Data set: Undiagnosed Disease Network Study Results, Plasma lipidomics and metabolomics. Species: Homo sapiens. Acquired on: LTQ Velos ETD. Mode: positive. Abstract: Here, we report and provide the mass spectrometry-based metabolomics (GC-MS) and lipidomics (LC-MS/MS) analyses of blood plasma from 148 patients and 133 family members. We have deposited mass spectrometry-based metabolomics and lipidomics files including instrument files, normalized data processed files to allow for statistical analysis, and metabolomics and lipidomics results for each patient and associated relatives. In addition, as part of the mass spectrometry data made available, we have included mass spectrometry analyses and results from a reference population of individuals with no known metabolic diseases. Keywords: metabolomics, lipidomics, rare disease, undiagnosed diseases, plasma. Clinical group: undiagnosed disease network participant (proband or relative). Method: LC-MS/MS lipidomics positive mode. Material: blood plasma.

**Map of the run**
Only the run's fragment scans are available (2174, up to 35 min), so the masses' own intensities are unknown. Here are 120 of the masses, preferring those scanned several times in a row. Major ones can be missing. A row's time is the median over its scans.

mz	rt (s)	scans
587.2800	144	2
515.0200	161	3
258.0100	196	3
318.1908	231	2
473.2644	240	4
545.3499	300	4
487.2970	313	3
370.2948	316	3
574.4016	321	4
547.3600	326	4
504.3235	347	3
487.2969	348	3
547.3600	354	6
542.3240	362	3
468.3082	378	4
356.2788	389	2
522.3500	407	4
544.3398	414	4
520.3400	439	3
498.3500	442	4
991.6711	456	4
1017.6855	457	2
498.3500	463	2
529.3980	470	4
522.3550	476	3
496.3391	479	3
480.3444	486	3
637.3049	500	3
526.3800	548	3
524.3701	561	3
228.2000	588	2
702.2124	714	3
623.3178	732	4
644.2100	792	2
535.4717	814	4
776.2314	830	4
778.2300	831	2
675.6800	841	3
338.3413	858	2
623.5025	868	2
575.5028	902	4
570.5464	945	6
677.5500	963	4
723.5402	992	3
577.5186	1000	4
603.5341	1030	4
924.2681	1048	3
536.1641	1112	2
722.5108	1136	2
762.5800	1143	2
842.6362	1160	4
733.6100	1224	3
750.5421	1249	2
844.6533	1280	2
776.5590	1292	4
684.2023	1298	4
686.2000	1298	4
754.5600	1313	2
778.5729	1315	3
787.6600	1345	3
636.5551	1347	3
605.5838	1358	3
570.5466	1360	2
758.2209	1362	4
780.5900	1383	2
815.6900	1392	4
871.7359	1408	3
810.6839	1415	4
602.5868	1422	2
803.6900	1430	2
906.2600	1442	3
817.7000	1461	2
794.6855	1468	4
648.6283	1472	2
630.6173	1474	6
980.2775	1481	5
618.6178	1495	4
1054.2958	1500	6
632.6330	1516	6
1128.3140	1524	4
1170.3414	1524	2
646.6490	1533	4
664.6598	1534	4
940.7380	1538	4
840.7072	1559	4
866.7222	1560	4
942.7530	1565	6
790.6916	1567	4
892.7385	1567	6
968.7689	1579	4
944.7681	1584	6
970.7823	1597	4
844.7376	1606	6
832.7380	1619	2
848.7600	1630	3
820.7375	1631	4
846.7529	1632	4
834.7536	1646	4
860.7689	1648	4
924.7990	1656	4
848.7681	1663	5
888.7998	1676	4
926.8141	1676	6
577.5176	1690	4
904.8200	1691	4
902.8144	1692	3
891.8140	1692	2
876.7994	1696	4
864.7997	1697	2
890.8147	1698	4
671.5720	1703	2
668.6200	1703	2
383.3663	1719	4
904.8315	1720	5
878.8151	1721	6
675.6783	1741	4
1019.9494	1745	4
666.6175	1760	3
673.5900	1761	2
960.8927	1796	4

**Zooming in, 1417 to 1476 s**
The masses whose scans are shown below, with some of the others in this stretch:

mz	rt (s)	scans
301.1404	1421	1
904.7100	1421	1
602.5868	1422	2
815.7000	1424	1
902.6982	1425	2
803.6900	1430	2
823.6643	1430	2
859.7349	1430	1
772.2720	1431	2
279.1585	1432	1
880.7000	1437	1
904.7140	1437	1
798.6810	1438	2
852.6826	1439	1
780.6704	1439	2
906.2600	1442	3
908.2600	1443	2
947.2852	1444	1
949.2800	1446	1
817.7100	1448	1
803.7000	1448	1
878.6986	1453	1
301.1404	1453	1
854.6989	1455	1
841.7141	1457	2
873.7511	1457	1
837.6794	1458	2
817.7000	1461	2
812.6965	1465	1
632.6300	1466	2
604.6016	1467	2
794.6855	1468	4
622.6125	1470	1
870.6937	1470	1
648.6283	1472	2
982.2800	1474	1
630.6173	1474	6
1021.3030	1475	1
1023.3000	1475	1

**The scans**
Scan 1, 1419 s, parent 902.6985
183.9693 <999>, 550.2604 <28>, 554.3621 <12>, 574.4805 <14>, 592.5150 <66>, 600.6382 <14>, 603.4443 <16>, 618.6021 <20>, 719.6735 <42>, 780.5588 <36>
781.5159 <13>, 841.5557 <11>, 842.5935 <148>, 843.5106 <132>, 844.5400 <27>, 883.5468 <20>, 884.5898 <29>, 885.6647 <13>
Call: Tentative composition C54H97NO7P+. A better scan would help confirm this. Some main peaks are unassigned, so the spectrum may be mixed.

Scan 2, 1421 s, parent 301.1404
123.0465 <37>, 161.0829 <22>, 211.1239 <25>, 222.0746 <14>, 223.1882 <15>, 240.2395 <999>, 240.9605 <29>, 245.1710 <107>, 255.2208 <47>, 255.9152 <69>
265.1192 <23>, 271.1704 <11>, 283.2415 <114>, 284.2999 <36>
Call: Ion formula C16H22NaO4+; adduct and structure open. This ion alone may not settle the call. Some main peaks are unassigned, so the spectrum may be mixed.

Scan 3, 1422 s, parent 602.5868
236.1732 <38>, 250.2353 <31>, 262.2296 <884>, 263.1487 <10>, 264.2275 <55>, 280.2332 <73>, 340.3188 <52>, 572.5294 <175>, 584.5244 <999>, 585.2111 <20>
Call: Ion formula C40H76NO2+; adduct and structure open. A better scan would help confirm this. Some main peaks are unassigned, so the spectrum may be mixed.

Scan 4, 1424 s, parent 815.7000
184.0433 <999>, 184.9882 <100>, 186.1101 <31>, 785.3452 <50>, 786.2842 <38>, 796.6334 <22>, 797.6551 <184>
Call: Tentative composition C47H96N2O6P+. Confidence 0.59.

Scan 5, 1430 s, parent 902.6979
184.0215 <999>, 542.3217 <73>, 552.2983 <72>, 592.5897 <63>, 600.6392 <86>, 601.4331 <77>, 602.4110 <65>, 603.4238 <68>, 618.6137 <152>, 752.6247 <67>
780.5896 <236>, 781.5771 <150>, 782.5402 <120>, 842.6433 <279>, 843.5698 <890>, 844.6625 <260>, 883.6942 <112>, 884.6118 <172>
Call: Tentative composition C54H97NO7P+. A better scan would help confirm this. Some main peaks are unassigned, so the spectrum may be mixed.

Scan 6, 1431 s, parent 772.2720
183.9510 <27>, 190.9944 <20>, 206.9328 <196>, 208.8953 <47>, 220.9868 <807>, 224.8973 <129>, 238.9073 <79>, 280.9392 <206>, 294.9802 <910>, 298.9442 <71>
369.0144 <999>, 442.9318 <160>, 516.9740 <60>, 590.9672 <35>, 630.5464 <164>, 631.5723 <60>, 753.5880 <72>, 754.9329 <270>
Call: Reads as siloxane background ion. A better scan would help confirm this. Confidence 0.93.

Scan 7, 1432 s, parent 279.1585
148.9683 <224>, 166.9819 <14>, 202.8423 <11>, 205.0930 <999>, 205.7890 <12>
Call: Tentative composition C16H23O4+. Some main peaks are unassigned, so the spectrum may be mixed.

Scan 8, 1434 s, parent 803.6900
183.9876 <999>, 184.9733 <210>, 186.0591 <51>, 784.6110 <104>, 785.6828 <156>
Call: Tentative composition C46H94N2O6P+. The selected precursor is its M+2 isotope peak.

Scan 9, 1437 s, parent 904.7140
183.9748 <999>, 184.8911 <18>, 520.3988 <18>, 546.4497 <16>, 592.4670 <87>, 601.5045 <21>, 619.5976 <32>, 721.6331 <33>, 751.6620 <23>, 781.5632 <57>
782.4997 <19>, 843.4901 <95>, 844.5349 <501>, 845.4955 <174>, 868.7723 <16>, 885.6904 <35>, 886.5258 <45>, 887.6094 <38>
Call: Tentative composition C54H99NO7P+. A better scan would help confirm this. Some main peaks are unassigned, so the spectrum may be mixed.

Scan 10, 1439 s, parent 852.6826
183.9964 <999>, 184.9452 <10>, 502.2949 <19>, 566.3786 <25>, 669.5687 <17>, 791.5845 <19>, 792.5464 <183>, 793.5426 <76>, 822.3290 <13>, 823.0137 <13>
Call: Tentative composition C50H95NO7P+. A better scan would help confirm this.

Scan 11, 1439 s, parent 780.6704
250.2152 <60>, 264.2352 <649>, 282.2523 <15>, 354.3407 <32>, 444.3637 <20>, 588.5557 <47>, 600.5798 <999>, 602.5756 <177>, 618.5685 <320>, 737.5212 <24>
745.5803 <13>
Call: Ion formula C47H90NO7+; adduct and structure open. A better scan would help confirm this.

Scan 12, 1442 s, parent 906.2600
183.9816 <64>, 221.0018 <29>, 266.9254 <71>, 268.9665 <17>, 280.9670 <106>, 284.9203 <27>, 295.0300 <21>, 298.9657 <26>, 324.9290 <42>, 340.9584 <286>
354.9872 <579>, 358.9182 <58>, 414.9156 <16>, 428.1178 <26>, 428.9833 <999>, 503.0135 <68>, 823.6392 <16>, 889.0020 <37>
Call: Reads as siloxane background ion. A better scan would help confirm this. Confidence 0.93.

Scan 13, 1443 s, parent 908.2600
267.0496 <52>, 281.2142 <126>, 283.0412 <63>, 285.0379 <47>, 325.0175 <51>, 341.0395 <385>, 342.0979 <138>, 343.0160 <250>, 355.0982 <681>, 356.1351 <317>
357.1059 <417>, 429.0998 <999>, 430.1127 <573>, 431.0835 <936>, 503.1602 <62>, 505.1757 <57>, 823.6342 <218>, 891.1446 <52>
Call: Reads as siloxane background ion. A better scan would help confirm this. Confidence 0.93.

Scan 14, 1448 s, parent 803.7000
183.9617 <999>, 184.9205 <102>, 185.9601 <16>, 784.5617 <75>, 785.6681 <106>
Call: Ion formula C46H96N2O6P+; adduct and structure open. A better scan would help confirm this. Some main peaks are unassigned, so the spectrum may be mixed.

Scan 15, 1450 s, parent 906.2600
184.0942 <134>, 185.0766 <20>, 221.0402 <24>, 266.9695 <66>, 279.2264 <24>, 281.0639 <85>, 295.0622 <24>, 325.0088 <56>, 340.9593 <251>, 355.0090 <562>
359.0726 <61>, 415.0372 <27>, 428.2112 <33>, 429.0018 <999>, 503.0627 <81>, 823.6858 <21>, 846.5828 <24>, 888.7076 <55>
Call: Reads as siloxane background ion. A better scan would help confirm this. Confidence 0.93.

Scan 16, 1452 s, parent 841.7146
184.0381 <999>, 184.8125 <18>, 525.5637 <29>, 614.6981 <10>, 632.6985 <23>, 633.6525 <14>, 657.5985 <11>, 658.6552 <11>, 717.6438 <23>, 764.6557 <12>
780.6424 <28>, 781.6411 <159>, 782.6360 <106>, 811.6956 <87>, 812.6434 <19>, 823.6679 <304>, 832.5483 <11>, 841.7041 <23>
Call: Tentative composition C49H98N2O6P+. A better scan would help confirm this.

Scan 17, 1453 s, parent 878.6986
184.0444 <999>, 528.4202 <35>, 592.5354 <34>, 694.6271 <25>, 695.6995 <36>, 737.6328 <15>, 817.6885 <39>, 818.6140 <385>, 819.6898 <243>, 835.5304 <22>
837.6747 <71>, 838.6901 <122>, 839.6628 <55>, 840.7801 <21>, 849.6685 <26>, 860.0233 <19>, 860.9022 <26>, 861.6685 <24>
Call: Tentative composition C52H97NO7P+. A better scan would help confirm this.

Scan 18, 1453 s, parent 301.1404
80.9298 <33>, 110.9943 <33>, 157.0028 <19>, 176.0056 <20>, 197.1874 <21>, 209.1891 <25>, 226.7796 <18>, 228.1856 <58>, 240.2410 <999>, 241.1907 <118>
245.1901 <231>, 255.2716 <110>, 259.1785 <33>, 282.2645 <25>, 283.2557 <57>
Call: Ion formula C16H22NaO4+; adduct and structure open. This ion alone may not settle the call. Some main peaks are unassigned, so the spectrum may be mixed.

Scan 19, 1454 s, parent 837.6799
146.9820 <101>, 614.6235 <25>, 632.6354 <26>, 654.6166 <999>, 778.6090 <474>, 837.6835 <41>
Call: Likely the lipid SM 42:1;O2 (C47H95N2O6P, [M+Na]+). Confidence 0.83.
Peaks: 146.9820 C2H5NaO4P+; 778.6090 C44H86NNaO6P+ (loss of C3H9N); 837.6835 precursor

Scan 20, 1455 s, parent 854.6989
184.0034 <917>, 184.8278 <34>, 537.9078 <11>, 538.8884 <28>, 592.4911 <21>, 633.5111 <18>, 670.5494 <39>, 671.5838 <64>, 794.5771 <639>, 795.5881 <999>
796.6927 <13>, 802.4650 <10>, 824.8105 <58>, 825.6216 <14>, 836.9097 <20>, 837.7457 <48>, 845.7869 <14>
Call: Tentative composition C50H97NO7P+. A better scan would help confirm this. Some main peaks are unassigned, so the spectrum may be mixed.

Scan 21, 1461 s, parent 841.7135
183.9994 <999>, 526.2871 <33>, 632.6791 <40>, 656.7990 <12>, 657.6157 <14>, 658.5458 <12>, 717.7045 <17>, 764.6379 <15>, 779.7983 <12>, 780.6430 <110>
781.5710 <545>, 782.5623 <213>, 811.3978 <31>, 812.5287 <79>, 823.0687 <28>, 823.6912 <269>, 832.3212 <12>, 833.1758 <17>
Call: Tentative composition C49H98N2O6P+. A better scan would help confirm this.

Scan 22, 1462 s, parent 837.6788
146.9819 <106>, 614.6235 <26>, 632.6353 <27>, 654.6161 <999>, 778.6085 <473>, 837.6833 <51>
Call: Likely the lipid SM 42:1;O2 (C47H95N2O6P, [M+Na]+). Confidence 0.83.
Peaks: 146.9819 C2H5NaO4P+; 654.6161 C42H81NNaO2+; 778.6085 C44H86NNaO6P+ (loss of C3H9N); 837.6833 precursor

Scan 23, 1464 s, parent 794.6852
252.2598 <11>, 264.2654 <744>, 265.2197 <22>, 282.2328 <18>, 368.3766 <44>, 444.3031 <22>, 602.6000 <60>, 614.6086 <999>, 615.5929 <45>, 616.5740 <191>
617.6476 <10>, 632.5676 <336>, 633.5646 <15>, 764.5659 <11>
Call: Ion formula C48H92NO7+; adduct and structure open. A better scan would help confirm this.

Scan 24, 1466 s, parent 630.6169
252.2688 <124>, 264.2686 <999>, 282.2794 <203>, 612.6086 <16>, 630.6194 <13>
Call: A weak lead: Cer 42:2;O2, C42H81NO3, [M+H-H2O]+. Confidence 0.67.
Peaks: 252.2688 C17H34N+; 264.2686 C18H34N+; 282.2794 C18H36NO+; 630.6194 precursor

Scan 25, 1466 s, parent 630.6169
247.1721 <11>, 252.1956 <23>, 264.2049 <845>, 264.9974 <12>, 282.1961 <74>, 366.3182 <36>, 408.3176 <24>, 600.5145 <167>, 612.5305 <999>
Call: Tentative composition C42H80NO2+. A better scan would help confirm this. Some main peaks are unassigned, so the spectrum may be mixed.

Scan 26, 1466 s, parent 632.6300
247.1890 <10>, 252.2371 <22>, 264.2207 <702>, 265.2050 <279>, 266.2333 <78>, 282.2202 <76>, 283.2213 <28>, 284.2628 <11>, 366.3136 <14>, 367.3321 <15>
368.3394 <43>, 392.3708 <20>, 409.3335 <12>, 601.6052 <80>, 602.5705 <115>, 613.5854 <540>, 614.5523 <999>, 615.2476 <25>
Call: Ion formula C42H82NO2+; adduct and structure open. A better scan would help confirm this. Some main peaks are unassigned, so the spectrum may be mixed.

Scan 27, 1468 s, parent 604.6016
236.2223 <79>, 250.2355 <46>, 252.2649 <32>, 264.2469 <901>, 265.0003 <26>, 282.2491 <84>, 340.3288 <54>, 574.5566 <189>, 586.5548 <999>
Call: Ion formula C40H78NO2+; adduct and structure open. A better scan would help confirm this.

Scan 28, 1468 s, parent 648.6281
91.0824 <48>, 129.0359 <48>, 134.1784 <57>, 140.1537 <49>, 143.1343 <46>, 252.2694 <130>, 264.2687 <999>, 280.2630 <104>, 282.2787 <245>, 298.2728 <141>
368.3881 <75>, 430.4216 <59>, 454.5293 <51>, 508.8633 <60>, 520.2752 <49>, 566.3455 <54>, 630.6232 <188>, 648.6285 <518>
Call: Comes out with scan 24, and the two masses fit one molecule, C42H81NO3, as [M+H-H2O]+ there and [M+H]+ here. Level 3: Cer 18:1;O2/24:1 | C42H81NO3 | [M+H]+. Double-bond positions are not determined.
Peaks: 252.2694 C17H34N+; 264.2687 C18H34N+; 280.2630 C18H34NO+; 282.2787 C18H36NO+; 368.3881 C24H50NO+; 648.6285 precursor

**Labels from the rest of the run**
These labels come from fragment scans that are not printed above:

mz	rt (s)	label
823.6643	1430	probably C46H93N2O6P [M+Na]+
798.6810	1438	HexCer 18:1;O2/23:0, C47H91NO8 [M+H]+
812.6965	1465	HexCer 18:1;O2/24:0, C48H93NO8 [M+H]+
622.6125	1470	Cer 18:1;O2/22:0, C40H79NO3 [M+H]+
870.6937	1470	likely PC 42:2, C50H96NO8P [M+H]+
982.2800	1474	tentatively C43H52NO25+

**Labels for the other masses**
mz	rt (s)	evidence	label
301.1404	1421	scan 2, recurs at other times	probably C16H22NaO4+ (the spectrum may be mixed) (perhaps background, or a peak's tail)
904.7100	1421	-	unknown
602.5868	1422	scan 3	probably C40H76NO2+ (the spectrum may be mixed)
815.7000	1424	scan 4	tentatively C47H96N2O6P+
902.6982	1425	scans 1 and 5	tentatively C54H97NO7P+ (the spectrum may be mixed)
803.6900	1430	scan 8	perhaps an isotope peak of C46H94N2O6P+
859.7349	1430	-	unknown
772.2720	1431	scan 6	probably a siloxane background ion
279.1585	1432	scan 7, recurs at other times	tentatively C16H23O4+ (the spectrum may be mixed) (perhaps background, or a peak's tail)
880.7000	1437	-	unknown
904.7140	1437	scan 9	tentatively C54H99NO7P+ (the spectrum may be mixed)
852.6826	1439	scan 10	tentatively C50H95NO7P+
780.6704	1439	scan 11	probably C47H90NO7+
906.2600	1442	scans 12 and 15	probably a siloxane background ion
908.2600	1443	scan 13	probably a siloxane background ion
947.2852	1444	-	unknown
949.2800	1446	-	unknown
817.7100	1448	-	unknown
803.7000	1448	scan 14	probably C46H96N2O6P+ (the spectrum may be mixed)
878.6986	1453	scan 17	tentatively C52H97NO7P+
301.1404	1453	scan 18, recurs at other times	probably C16H22NaO4+ (the spectrum may be mixed) (perhaps background, or a peak's tail)
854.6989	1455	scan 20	tentatively C50H97NO7P+ (the spectrum may be mixed)
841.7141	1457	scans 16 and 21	tentatively C49H98N2O6P+
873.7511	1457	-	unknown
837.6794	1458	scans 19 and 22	likely SM 42:1;O2, C47H95N2O6P [M+Na]+
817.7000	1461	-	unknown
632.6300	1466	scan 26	probably C42H82NO2+ (the spectrum may be mixed)
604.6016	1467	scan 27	probably C40H78NO2+
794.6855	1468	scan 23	probably C48H92NO7+
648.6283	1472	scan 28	Cer 18:1;O2/24:1, C42H81NO3 [M+H]+
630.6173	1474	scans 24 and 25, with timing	probably [M+H-H2O]+ of the molecule that gives 648.6283 (Cer 18:1;O2/24:1)
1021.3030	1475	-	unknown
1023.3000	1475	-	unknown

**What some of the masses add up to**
- At 1472 s, 2 masses probably come from one molecule, Cer 18:1;O2/24:1 (C42H81NO3): 648.6283 [M+H]+ and 630.6173 [M+H-H2O]+.